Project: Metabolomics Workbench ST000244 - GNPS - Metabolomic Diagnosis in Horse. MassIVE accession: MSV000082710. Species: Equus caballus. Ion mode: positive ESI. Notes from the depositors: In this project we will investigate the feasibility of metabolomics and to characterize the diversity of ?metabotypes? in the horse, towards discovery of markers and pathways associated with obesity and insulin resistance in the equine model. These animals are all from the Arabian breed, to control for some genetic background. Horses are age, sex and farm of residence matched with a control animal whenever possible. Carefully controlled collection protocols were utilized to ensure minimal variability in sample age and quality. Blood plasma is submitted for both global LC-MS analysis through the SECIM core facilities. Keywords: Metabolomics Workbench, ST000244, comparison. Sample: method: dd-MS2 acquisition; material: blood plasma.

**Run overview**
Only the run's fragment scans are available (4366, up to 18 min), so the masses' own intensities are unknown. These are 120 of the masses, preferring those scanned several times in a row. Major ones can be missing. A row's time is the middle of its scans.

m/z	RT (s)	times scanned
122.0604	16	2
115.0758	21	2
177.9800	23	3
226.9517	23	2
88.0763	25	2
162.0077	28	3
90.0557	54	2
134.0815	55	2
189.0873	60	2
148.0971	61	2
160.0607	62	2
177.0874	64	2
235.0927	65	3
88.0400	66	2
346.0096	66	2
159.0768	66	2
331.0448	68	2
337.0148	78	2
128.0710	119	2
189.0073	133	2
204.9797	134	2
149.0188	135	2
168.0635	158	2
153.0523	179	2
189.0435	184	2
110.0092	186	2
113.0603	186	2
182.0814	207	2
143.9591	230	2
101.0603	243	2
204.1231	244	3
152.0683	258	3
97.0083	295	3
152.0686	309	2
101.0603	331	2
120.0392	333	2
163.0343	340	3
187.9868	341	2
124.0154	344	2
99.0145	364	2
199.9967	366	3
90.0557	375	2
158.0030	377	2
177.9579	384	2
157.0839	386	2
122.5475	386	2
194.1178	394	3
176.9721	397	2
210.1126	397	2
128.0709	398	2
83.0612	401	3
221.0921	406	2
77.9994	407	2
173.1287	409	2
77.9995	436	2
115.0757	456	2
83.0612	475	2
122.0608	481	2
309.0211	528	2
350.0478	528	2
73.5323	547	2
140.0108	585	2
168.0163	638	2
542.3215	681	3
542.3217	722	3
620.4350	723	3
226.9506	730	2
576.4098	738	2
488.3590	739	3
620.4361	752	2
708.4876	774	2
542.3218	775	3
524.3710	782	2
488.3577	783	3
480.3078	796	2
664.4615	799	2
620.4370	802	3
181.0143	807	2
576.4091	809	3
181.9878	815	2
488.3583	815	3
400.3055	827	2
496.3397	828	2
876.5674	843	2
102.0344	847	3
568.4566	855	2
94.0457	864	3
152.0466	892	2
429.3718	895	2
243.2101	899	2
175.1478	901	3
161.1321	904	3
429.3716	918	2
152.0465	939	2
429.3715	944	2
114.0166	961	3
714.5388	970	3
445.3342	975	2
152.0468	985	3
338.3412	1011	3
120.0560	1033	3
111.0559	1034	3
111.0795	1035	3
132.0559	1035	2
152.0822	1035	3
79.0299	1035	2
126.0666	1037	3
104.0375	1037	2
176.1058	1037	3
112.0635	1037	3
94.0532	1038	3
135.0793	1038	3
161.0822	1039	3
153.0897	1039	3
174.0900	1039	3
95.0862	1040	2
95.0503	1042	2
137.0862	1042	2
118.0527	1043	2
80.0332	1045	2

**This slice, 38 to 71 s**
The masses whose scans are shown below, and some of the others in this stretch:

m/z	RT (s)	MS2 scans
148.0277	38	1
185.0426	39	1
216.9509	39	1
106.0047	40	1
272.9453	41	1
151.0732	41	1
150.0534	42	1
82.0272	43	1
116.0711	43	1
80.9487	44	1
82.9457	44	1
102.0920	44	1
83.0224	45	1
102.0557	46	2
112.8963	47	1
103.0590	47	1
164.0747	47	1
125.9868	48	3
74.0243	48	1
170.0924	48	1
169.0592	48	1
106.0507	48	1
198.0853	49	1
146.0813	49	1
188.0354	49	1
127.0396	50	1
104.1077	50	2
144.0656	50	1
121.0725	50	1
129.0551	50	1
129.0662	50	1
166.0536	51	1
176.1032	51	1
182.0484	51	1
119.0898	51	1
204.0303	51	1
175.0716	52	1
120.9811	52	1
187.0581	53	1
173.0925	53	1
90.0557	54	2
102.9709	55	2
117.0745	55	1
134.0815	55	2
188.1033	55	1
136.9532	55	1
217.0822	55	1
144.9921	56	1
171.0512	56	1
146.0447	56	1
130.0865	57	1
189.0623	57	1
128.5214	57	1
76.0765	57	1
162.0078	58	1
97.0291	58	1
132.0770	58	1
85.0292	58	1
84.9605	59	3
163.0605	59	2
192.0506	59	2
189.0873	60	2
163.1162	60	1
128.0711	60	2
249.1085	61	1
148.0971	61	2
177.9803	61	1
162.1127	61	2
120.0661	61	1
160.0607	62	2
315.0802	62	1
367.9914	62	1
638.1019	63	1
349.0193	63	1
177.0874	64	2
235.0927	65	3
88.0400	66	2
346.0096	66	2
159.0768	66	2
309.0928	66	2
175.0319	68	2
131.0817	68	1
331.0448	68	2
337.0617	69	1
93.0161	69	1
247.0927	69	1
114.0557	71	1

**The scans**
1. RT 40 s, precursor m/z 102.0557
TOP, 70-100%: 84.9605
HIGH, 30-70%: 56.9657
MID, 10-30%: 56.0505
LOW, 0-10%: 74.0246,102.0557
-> Ion C4H8NO2+, likely [M+H]+ of C4H7NO2; structure open. Some main peaks are unassigned, so the spectrum may be mixed.

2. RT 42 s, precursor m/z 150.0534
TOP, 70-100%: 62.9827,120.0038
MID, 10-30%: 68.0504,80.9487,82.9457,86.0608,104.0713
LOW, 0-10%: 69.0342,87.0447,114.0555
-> Small ions: 114.0555 C5H8NO2+, 87.0447 C4H7O2+, 86.0608 C4H8NO+, 68.0504 C4H6N+. No confident formula. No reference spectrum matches.

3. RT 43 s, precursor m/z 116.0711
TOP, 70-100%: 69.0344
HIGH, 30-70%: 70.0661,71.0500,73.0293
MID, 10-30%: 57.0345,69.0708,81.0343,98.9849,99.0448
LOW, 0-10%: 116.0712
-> Ion formula probably C5H10NO2+. Confidence 0.86.
Peak formulas, by exact mass: 57.0345 = C3H5O+ loss of C2H5NO | 69.0344 = C4H5O+ loss of CH5NO | 70.0661 = C4H8N+ loss of CH2O2 | 71.0500 = C4H7O+ loss of CH3NO | 73.0293 = C3H5O2+ loss of C2H5N | 81.0343 = C5H5O+ loss of H2O + NH3 | 99.0448 = C5H7O2+ loss of NH3 | 116.0712 = C5H10NO2+ precursor

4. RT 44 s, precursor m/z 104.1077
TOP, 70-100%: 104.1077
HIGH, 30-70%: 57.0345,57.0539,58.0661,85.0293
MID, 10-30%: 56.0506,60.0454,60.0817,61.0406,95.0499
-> Ion formula probably C5H14NO+. Confidence 0.82.
Peak formulas, by exact mass: 56.0506 = C3H6N+ | 57.0345 = C3H5O+ | 58.0661 = C3H8N+ loss of C2H6O | 60.0454 = C2H6NO+ loss of C3H8 | 60.0817 = C3H10N+ loss of C2H4O | 104.1077 = C5H14NO+ precursor

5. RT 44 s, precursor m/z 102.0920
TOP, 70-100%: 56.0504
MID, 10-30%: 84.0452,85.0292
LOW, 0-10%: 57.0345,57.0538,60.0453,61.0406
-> The ion is C5H12NO+. Confidence 1.00.
Peak formulas, by exact mass: 56.0504 = C3H6N+ loss of C2H6O | 57.0345 = C3H5O+ loss of C2H7N | 60.0453 = C2H6NO+ loss of C3H6

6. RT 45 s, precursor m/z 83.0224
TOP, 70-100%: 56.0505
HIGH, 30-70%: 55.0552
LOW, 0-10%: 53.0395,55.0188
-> No confident formula. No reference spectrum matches.

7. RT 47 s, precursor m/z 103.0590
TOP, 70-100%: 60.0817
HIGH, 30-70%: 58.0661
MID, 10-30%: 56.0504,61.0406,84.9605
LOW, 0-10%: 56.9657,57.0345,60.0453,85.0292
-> No confident formula. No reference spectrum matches.

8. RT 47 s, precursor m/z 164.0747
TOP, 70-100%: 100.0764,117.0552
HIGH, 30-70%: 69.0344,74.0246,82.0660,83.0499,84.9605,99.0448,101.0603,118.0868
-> Ion formula probably C6H14NO2S+. A better scan would help confirm this. Confidence 0.70.
Peak formulas, by exact mass: 69.0344 = C4H5O+ | 74.0246 = C2H4NO2+ loss of C4H10S | 82.0660 = C5H8N+ | 83.0499 = C5H7O+ | 99.0448 = C5H7O2+ | 100.0764 = C5H10NO+ loss of CH4OS | 101.0603 = C5H9O2+ loss of CH5NS | 118.0868 = C5H12NO2+ loss of CH2S

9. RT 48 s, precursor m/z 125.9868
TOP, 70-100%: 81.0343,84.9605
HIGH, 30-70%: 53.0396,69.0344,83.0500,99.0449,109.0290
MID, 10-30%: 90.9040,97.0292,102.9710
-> No confident formula. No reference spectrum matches.

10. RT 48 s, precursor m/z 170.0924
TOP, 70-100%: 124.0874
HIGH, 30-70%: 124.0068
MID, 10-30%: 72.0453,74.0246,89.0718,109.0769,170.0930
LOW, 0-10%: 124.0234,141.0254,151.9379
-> Ion C7H12N3O2+, likely [M+H]+ of C7H11N3O2; structure open. Confidence 0.96.
Candidates for C7H11N3O2 [M+H]+, with the chance of each: 1-Methyl-L-histidine, Cn1cnc(CC(N)C(=O)O)c1, p=0.13 | N-Methylhistidine, CNC(Cc1cnc[nH]1)C(=O)O, p=0.06 | none of these, p=0.81
Peak formulas, by exact mass: 72.0453 = C3H6NO+ loss of C4H6N2O | 74.0246 = C2H4NO2+ loss of C5H8N2 | 89.0718 = C3H9N2O+ loss of C4H3NO | 109.0769 = C6H9N2+ loss of CH3NO2 | 124.0874 = C6H10N3+ loss of CH2O2 | 170.0930 = C7H12N3O2+ precursor

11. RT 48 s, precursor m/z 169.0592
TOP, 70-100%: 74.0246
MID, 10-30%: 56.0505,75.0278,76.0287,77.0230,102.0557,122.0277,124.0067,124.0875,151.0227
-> Ion formula probably C5H10N2NaO3+. Another ion of the same compound would help confirm this. Confidence 0.57.
Peak formulas, by exact mass: 56.0505 = C3H6N+ loss of C2H4NNaO3 | 74.0246 = C2H4NO2+ loss of C3H6NNaO | 77.0230 = C2H5O3+ loss of C3H5N2Na | 102.0557 = C4H8NO2+ loss of CH2NNaO

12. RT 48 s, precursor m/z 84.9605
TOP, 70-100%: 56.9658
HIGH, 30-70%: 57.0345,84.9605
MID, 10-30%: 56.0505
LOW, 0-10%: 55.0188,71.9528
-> Precursor loses CO to 56.9658. No confident formula. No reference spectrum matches.

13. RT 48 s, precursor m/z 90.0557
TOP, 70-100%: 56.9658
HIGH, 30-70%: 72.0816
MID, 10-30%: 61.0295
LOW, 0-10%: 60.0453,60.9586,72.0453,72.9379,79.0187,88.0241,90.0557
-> Ion formula probably C3H8NO2+. Some main peaks are unassigned, so the spectrum may be mixed.

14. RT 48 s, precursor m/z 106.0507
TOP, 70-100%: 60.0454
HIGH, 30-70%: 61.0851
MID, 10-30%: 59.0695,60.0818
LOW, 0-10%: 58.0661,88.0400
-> [M+H]+ of C3H7NO3, probably SERINE, NC(CO)C(=O)O. Confidence 0.81.
Candidates for C3H7NO3 [M+H]+, with the chance of each: SERINE, NC(CO)C(=O)O, p=0.81 | none of these, p=0.19
Peak formulas, by exact mass: 60.0454 = C2H6NO+ loss of CH2O2 | 88.0400 = C3H6NO2+ loss of H2O

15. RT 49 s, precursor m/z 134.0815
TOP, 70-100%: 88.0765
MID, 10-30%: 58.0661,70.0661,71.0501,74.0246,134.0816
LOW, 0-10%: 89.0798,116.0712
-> Ion C5H12NO3+, likely [M+H]+ of C5H11NO3; structure open. Confidence 0.97.
Candidates for C5H11NO3 [M+H]+, with the chance of each: 2-amino-4-hydroxypentanoic acid, CC(O)CC(N)C(=O)O, p=0.13 | CCC(O)C(N)C(=O)O, p=0.04 | 2-Amino-4-hydroxy-3-methylbutanoic acid, CC(CO)C(N)C(=O)O, p=0.04 | NC(CCCO)C(=O)O, p=0.04 | none of these, p=0.75
Peak formulas, by exact mass: 58.0661 = C3H8N+ loss of C2H4O3 | 70.0661 = C4H8N+ loss of CH2O2 + H2O | 71.0501 = C4H7O+ loss of CH5NO2 | 74.0246 = C2H4NO2+ loss of C3H8O | 88.0765 = C4H10NO+ loss of CH2O2 | 116.0712 = C5H10NO2+ loss of H2O | 134.0816 = C5H12NO3+ precursor

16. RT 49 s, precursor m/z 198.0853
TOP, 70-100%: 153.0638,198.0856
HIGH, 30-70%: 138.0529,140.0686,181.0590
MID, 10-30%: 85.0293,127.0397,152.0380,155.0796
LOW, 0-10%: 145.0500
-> [M+Na]+ of C6H13N3O3, probably Citrulline, NC(=O)NCCCC(N)C(=O)O. Confidence 0.84. Class: Carboxylic acids and derivatives.
Candidates for C6H13N3O3 [M+Na]+, with the chance of each: Citrulline, NC(=O)NCCCC(N)C(=O)O, p=0.84 | none of these, p=0.16
Peak formulas, by exact mass: 85.0293 = C4H5O2+ loss of C2H8N3NaO | 138.0529 = C5H9NNaO2+ loss of CH4N2O | 140.0686 = C5H11NNaO2+ loss of CH2N2O | 153.0638 = C5H10N2NaO2+ loss of CH3NO | 155.0796 = C5H12N2NaO2+ loss of HNCO | 181.0590 = C6H10N2NaO3+ loss of NH3 | 198.0856 = C6H13N3NaO3+ precursor

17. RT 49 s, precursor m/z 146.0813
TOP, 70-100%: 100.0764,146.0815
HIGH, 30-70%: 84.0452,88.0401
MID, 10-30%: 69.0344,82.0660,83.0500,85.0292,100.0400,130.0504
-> The ion is C6H12NO3+. Confidence 0.99.
Peak formulas, by exact mass: 69.0344 = C4H5O+ loss of C2H7NO2 | 82.0660 = C5H8N+ loss of CH2O2 + H2O | 83.0500 = C5H7O+ loss of CH5NO2 | 84.0452 = C4H6NO+ loss of C2H6O2 | 85.0292 = C4H5O2+ loss of C2H7NO | 88.0401 = C3H6NO2+ loss of C3H6O | 100.0400 = C4H6NO2+ loss of C2H6O | 100.0764 = C5H10NO+ loss of CH2O2 | 130.0504 = C5H8NO3+ loss of CH4 | 146.0815 = C6H12NO3+ precursor

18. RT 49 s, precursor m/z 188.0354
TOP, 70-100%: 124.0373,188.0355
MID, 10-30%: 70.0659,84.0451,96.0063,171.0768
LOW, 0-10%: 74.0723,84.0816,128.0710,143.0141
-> Tentatively Methionine sulfoxide, C[S+]([O-])CCC(N)C(=O)O or a related isomer (C5H11NO3S, [M+Na]+). Confidence 0.57.
Candidates for C5H11NO3S [M+Na]+, with the chance of each: Methionine sulfoxide, C[S+]([O-])CCC(N)C(=O)O, p=0.33 | Piperidine-4-sulfonic acid, O=S(=O)(O)C1CCNCC1, p=0.04 | none of these, p=0.63
Peak formulas, by exact mass: 70.0659 = C4H8N+ loss of CH3NaO3S | 84.0451 = C4H6NO+ | 84.0816 = C5H10N+ loss of HNaO3S | 96.0063 = C2H3NNaO2+ loss of C3H8OS | 124.0373 = C4H7NNaO2+ loss of CH4OS | 143.0141 = C4H8NaO2S+ loss of CH3NO | 188.0355 = C5H11NNaO3S+ precursor

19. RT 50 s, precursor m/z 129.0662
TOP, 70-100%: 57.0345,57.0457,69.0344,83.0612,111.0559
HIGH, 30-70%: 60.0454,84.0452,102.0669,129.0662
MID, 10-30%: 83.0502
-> Ion C5H9N2O2+, likely [M+H]+ of C5H8N2O2; structure open. Confidence 0.82.
Peak formulas, by exact mass: 57.0345 = C3H5O+ loss of C2H4N2O | 57.0457 = C2H5N2+ loss of C3H4O2 | 60.0454 = C2H6NO+ loss of C3H3NO | 69.0344 = C4H5O+ loss of CH4N2O | 83.0612 = C4H7N2+ loss of CH2O2 | 84.0452 = C4H6NO+ loss of CH3NO | 111.0559 = C5H7N2O+ loss of H2O | 129.0662 = C5H9N2O2+ precursor

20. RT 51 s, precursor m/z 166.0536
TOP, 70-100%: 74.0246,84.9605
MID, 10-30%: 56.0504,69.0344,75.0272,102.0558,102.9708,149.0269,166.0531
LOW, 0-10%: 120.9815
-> Appears at about the same time as scan 18, and together they fit one molecule, C5H11NO3S, as [M+Na]+ there and [M+H]+ here. [M+H]+ of C5H11NO3S, probably Methionine sulfoxide, C[S+]([O-])CCC(N)C(=O)O. Confidence 0.79.
Candidates for C5H11NO3S [M+H]+, with the chance of each: Methionine sulfoxide, C[S+]([O-])CCC(N)C(=O)O, p=0.79 | none of these, p=0.21
Peak formulas, by exact mass: 56.0504 = C3H6N+ loss of C2H6O3S | 69.0344 = C4H5O+ | 74.0246 = C2H4NO2+ loss of C3H8OS | 102.0558 = C4H8NO2+ (piece *CCC(N)C(=O)O) | 149.0269 = C5H9O3S+ loss of NH3 | 166.0531 = C5H12NO3S+ precursor

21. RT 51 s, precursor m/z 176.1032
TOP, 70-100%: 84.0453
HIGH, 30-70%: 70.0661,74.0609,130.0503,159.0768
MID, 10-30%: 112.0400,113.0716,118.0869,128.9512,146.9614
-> Elutes with scan 16, and together they fit one molecule, C6H13N3O3, as [M+Na]+ there and [M+H]+ here. So this ion is probably C6H14N3O3+.
Candidates for C6H13N3O3 [M+H]+, with the chance of each: Citrulline, NC(=O)NCCCC(N)C(=O)O, p=0.28 | none of these, p=0.72
Peak formulas, by exact mass: 70.0661 = C4H8N+ loss of C2H6N2O3 | 74.0609 = C3H8NO+ loss of C3H6N2O2 | 84.0453 = C4H6NO+ loss of C2H8N2O2 | 112.0400 = C5H6NO2+ | 113.0716 = C5H9N2O+ loss of CH5NO2 | 118.0869 = C5H12NO2+ loss of CH2N2O | 130.0503 = C5H8NO3+ loss of CH6N2 | 159.0768 = C6H11N2O3+ loss of NH3

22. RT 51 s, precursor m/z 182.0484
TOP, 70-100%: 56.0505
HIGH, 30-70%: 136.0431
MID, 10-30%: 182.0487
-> methionine sulfone, C5H11NO4S, [M+H]+, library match (level 2). SMILES CS(=O)(=O)CCC(N)C(=O)O.
Peak formulas, by exact mass: 56.0505 = C3H6N+ loss of C2H6O4S | 136.0431 = C4H10NO2S+ loss of CH2O2 | 182.0487 = C5H12NO4S+ precursor

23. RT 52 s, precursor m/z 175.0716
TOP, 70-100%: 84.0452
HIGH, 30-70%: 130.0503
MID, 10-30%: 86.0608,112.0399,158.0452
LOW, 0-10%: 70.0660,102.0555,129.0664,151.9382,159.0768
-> The ion is C6H11N2O4+. Confidence 1.00.
Peak formulas, by exact mass: 70.0660 = C4H8N+ loss of C2H3NO4 | 84.0452 = C4H6NO+ loss of C2H5NO3 | 86.0608 = C4H8NO+ loss of C2H3NO3 | 102.0555 = C4H8NO2+ loss of C2H3NO2 | 112.0399 = C5H6NO2+ loss of CH5NO2 | 129.0664 = C5H9N2O2+ loss of CH2O2 | 130.0503 = C5H8NO3+ loss of CH3NO | 158.0452 = C6H8NO4+ loss of NH3

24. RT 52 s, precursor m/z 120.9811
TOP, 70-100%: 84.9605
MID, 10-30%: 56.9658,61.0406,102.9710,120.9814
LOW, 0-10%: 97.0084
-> Likely inorganic or metal-containing ion. Confidence 0.80.

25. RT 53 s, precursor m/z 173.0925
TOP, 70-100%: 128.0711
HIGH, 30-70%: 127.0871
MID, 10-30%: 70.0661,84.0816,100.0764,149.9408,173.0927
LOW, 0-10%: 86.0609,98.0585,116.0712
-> The ion is C7H13N2O3+. Confidence 1.00.
Peak formulas, by exact mass: 70.0661 = C4H8N+ loss of C3H5NO3 | 84.0816 = C5H10N+ loss of C2H3NO3 | 86.0609 = C4H8NO+ loss of C3H5NO2 | 100.0764 = C5H10NO+ loss of C2H3NO2 | 116.0712 = C5H10NO2+ loss of C2H3NO | 127.0871 = C6H11N2O+ loss of CH2O2 | 128.0711 = C6H10NO2+ loss of CH3NO | 173.0927 = C7H13N2O3+ precursor

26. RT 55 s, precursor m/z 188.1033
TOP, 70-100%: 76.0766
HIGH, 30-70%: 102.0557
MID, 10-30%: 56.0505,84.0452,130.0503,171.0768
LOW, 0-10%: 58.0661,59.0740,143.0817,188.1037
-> Ion formula probably C7H14N3O3+. Another ion of the same compound would help confirm this. Confidence 0.56.
Peak formulas, by exact mass: 56.0505 = C3H6N+ loss of C4H8N2O3 | 58.0661 = C3H8N+ loss of C4H6N2O3 | 76.0766 = C3H10NO+ loss of C4H4N2O2 | 84.0452 = C4H6NO+ loss of C3H8N2O2 | 102.0557 = C4H8NO2+ loss of C3H6N2O | 130.0503 = C5H8NO3+ loss of C2H6N2 | 143.0817 = C6H11N2O2+ loss of CH3NO | 171.0768 = C7H11N2O3+ loss of NH3 | 188.1037 = C7H14N3O3+ precursor

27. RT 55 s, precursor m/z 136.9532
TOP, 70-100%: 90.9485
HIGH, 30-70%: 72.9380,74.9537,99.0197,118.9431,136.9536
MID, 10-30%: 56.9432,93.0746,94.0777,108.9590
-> Likely inorganic or metal-containing ion. Confidence 0.80.

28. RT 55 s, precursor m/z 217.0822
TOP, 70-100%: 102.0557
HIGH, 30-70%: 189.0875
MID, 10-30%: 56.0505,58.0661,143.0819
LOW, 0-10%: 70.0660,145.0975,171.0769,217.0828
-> Ion C8H13N2O5+, likely [M+H]+ of C8H12N2O5; structure open. Confidence 0.88. Class: Carboxylic acids and derivatives.
Candidates, with the chance of each: 2-[4-(carboxymethyl)-3-oxopiperazin-1-yl]acetic acid, O=C(O)CN1CCN(CC(=O)O)C(=O)C1 as [M+H]+, p=0.19 | Ethylenediaminetriacetic acid, O=C(O)CNCCN(CC(=O)O)CC(=O)O as [M+H-H2O]+, p=0.13 | CC(C(=O)O)N1CC(C(=O)O)NCC1=O as [M+H]+ (in silico), p=0.03 | none of these, p=0.65
Peak formulas, by exact mass: 56.0505 = C3H6N+ loss of C5H7NO5 | 58.0661 = C3H8N+ loss of C5H5NO5 | 70.0660 = C4H8N+ loss of C4H5NO5 | 102.0557 = C4H8NO2+ loss of C4H5NO3 | 143.0819 = C6H11N2O2+ loss of C2H2O3 | 145.0975 = C6H13N2O2+ loss of C2O3 | 171.0769 = C7H11N2O3+ loss of CH2O2 | 189.0875 = C7H13N2O4+ loss of CO | 217.0828 = C8H13N2O5+ precursor

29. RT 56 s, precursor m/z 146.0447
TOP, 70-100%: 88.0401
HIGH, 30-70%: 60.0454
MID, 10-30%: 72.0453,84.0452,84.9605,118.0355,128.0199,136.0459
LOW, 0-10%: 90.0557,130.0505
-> The ion is C5H8NO4+. May be an in-source fragment. Confidence 1.00.
Peak formulas, by exact mass: 60.0454 = C2H6NO+ loss of C3H2O3 | 72.0453 = C3H6NO+ loss of C2H2O3 | 84.0452 = C4H6NO+ loss of CH2O3 | 88.0401 = C3H6NO2+ loss of C2H2O2 | 90.0557 = C3H8NO2+ loss of C2O2

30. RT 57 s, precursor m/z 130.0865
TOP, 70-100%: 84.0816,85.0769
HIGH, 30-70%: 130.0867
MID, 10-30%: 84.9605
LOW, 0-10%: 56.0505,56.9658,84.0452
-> Ion C6H12NO2+, likely [M+H]+ of C6H11NO2; structure open. Confidence 0.97. Class: Carboxylic acids and derivatives.
Peak formulas, by exact mass: 56.0505 = C3H6N+ loss of C3H6O2 | 84.0452 = C4H6NO+ loss of C2H6O | 84.0816 = C5H10N+ loss of CH2O2 | 130.0867 = C6H12NO2+ precursor

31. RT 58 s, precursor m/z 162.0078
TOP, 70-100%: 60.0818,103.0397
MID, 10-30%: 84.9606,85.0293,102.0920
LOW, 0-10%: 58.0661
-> Small ions: 85.0293 C4H5O2+. No confident formula. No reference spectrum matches.

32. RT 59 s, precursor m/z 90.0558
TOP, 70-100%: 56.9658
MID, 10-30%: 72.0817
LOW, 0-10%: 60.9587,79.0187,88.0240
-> Ion formula probably C3H8NO2+. Some main peaks are unassigned, so the spectrum may be mixed.

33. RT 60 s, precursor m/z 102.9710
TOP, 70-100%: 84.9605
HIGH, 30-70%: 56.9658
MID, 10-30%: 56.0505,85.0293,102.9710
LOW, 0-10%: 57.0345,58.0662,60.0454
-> Precursor loses H2O to 84.9605, CH2O2 to 56.9658. No confident formula. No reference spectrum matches.

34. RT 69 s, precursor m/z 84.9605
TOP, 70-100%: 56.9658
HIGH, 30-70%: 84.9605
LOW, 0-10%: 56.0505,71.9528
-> Precursor loses CO to 56.9658. No confident formula. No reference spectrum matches.

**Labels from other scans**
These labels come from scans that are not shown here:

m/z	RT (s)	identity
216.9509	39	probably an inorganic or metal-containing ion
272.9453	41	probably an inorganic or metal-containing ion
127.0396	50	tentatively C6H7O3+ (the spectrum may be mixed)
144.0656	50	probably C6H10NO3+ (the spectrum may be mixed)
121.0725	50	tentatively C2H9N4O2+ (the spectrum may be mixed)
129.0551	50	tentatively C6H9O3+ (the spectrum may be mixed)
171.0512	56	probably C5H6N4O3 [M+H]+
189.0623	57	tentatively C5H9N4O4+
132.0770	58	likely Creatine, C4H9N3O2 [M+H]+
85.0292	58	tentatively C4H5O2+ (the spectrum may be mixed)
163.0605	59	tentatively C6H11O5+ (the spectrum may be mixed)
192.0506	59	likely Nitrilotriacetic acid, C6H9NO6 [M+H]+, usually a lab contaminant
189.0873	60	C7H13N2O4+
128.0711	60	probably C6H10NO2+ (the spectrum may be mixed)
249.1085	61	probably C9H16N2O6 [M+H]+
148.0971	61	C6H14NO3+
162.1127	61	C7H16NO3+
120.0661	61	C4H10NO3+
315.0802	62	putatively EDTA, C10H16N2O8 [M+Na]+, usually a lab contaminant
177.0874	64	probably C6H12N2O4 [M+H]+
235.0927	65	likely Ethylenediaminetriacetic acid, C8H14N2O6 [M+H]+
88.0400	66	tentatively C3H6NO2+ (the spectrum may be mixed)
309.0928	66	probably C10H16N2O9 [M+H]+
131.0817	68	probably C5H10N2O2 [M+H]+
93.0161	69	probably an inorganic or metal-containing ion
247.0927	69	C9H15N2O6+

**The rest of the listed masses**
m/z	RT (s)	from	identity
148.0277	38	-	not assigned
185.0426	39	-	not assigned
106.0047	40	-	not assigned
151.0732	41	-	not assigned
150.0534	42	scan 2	not assigned
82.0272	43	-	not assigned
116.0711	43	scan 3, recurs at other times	tentatively C5H10NO2+ (perhaps background, or a peak's tail)
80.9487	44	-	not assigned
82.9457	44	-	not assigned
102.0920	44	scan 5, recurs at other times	C5H12NO+ (perhaps background, or a peak's tail)
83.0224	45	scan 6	not assigned
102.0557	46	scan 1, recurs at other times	probably C4H7NO2 [M+H]+ (the spectrum may be mixed) (perhaps background, or a peak's tail)
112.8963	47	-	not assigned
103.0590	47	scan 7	not assigned
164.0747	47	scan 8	tentatively C6H14NO2S+
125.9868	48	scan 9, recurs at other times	not assigned (perhaps background, or a peak's tail)
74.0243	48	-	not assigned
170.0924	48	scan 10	probably C7H11N3O2 [M+H]+
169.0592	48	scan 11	tentatively C5H10N2NaO3+
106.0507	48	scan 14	likely SERINE, C3H7NO3 [M+H]+
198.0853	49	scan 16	likely Citrulline, C6H13N3O3 [M+Na]+
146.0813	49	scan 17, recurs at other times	C6H12NO3+ (perhaps background, or a peak's tail)
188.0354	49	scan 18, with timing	probably [M+Na]+ of the molecule that gives 166.0536 (likely Methionine sulfoxide)
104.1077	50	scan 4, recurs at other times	tentatively C5H14NO+ (perhaps background, or a peak's tail)
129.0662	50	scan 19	probably C5H8N2O2 [M+H]+
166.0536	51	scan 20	likely Methionine sulfoxide, C5H11NO3S [M+H]+
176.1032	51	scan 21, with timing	probably [M+H]+ of the molecule that gives 198.0853 (likely Citrulline)
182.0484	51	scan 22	putatively methionine sulfone, C5H11NO4S [M+H]+
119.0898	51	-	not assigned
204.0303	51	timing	probably [M+Na]+ of the molecule that gives 182.0484 (putatively methionine sulfone)
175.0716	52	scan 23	C6H11N2O4+
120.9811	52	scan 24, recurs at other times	probably an inorganic or metal-containing ion (perhaps background, or a peak's tail)
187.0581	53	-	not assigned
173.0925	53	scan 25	C7H13N2O3+
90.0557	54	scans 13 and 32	tentatively C3H8NO2+ (the spectrum may be mixed)
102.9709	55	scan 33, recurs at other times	not assigned (perhaps background, or a peak's tail)
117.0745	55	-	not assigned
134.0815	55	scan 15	probably C5H11NO3 [M+H]+
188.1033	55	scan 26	tentatively C7H14N3O3+
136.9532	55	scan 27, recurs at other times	probably an inorganic or metal-containing ion (perhaps background, or a peak's tail)
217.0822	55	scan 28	probably C8H12N2O5 [M+H]+
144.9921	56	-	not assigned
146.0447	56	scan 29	C5H8NO4+
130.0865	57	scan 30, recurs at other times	probably C6H11NO2 [M+H]+ (perhaps background, or a peak's tail)
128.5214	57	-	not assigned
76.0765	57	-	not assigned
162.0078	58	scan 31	not assigned
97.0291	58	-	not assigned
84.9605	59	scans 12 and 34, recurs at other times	not assigned (perhaps background, or a peak's tail)
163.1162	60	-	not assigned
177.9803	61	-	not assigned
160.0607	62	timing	probably [M+H-NH3]+ of the molecule that gives 177.0874 (C6H12N2O4)
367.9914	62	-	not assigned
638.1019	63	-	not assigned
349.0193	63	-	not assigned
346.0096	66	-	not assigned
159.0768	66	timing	probably [M+H-H2O]+ of the molecule that gives 177.0874 (C6H12N2O4)
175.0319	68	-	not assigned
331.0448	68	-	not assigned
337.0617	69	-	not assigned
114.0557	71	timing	probably [M+H-NH3]+ of the molecule that gives 131.0817 (C5H10N2O2)

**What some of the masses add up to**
- At 49 s, 2 masses probably come from one molecule, likely Citrulline (C6H13N3O3): 198.0853 [M+Na]+ and 176.1032 [M+H]+.
- At 51 s, 2 masses probably come from one molecule, likely Methionine sulfoxide (C5H11NO3S): 166.0536 [M+H]+ and 188.0354 [M+Na]+.
- At 51 s, 2 masses probably come from one molecule, putatively methionine sulfone (C5H11NO4S): 182.0484 [M+H]+ and 204.0303 [M+Na]+.
- At 64 s, 3 masses probably come from one molecule, C6H12N2O4: 177.0874 [M+H]+, 159.0768 [M+H-H2O]+ and 160.0607 [M+H-NH3]+.
- At 68 s, 2 masses probably come from one molecule, C5H10N2O2: 131.0817 [M+H]+ and 114.0557 [M+H-NH3]+.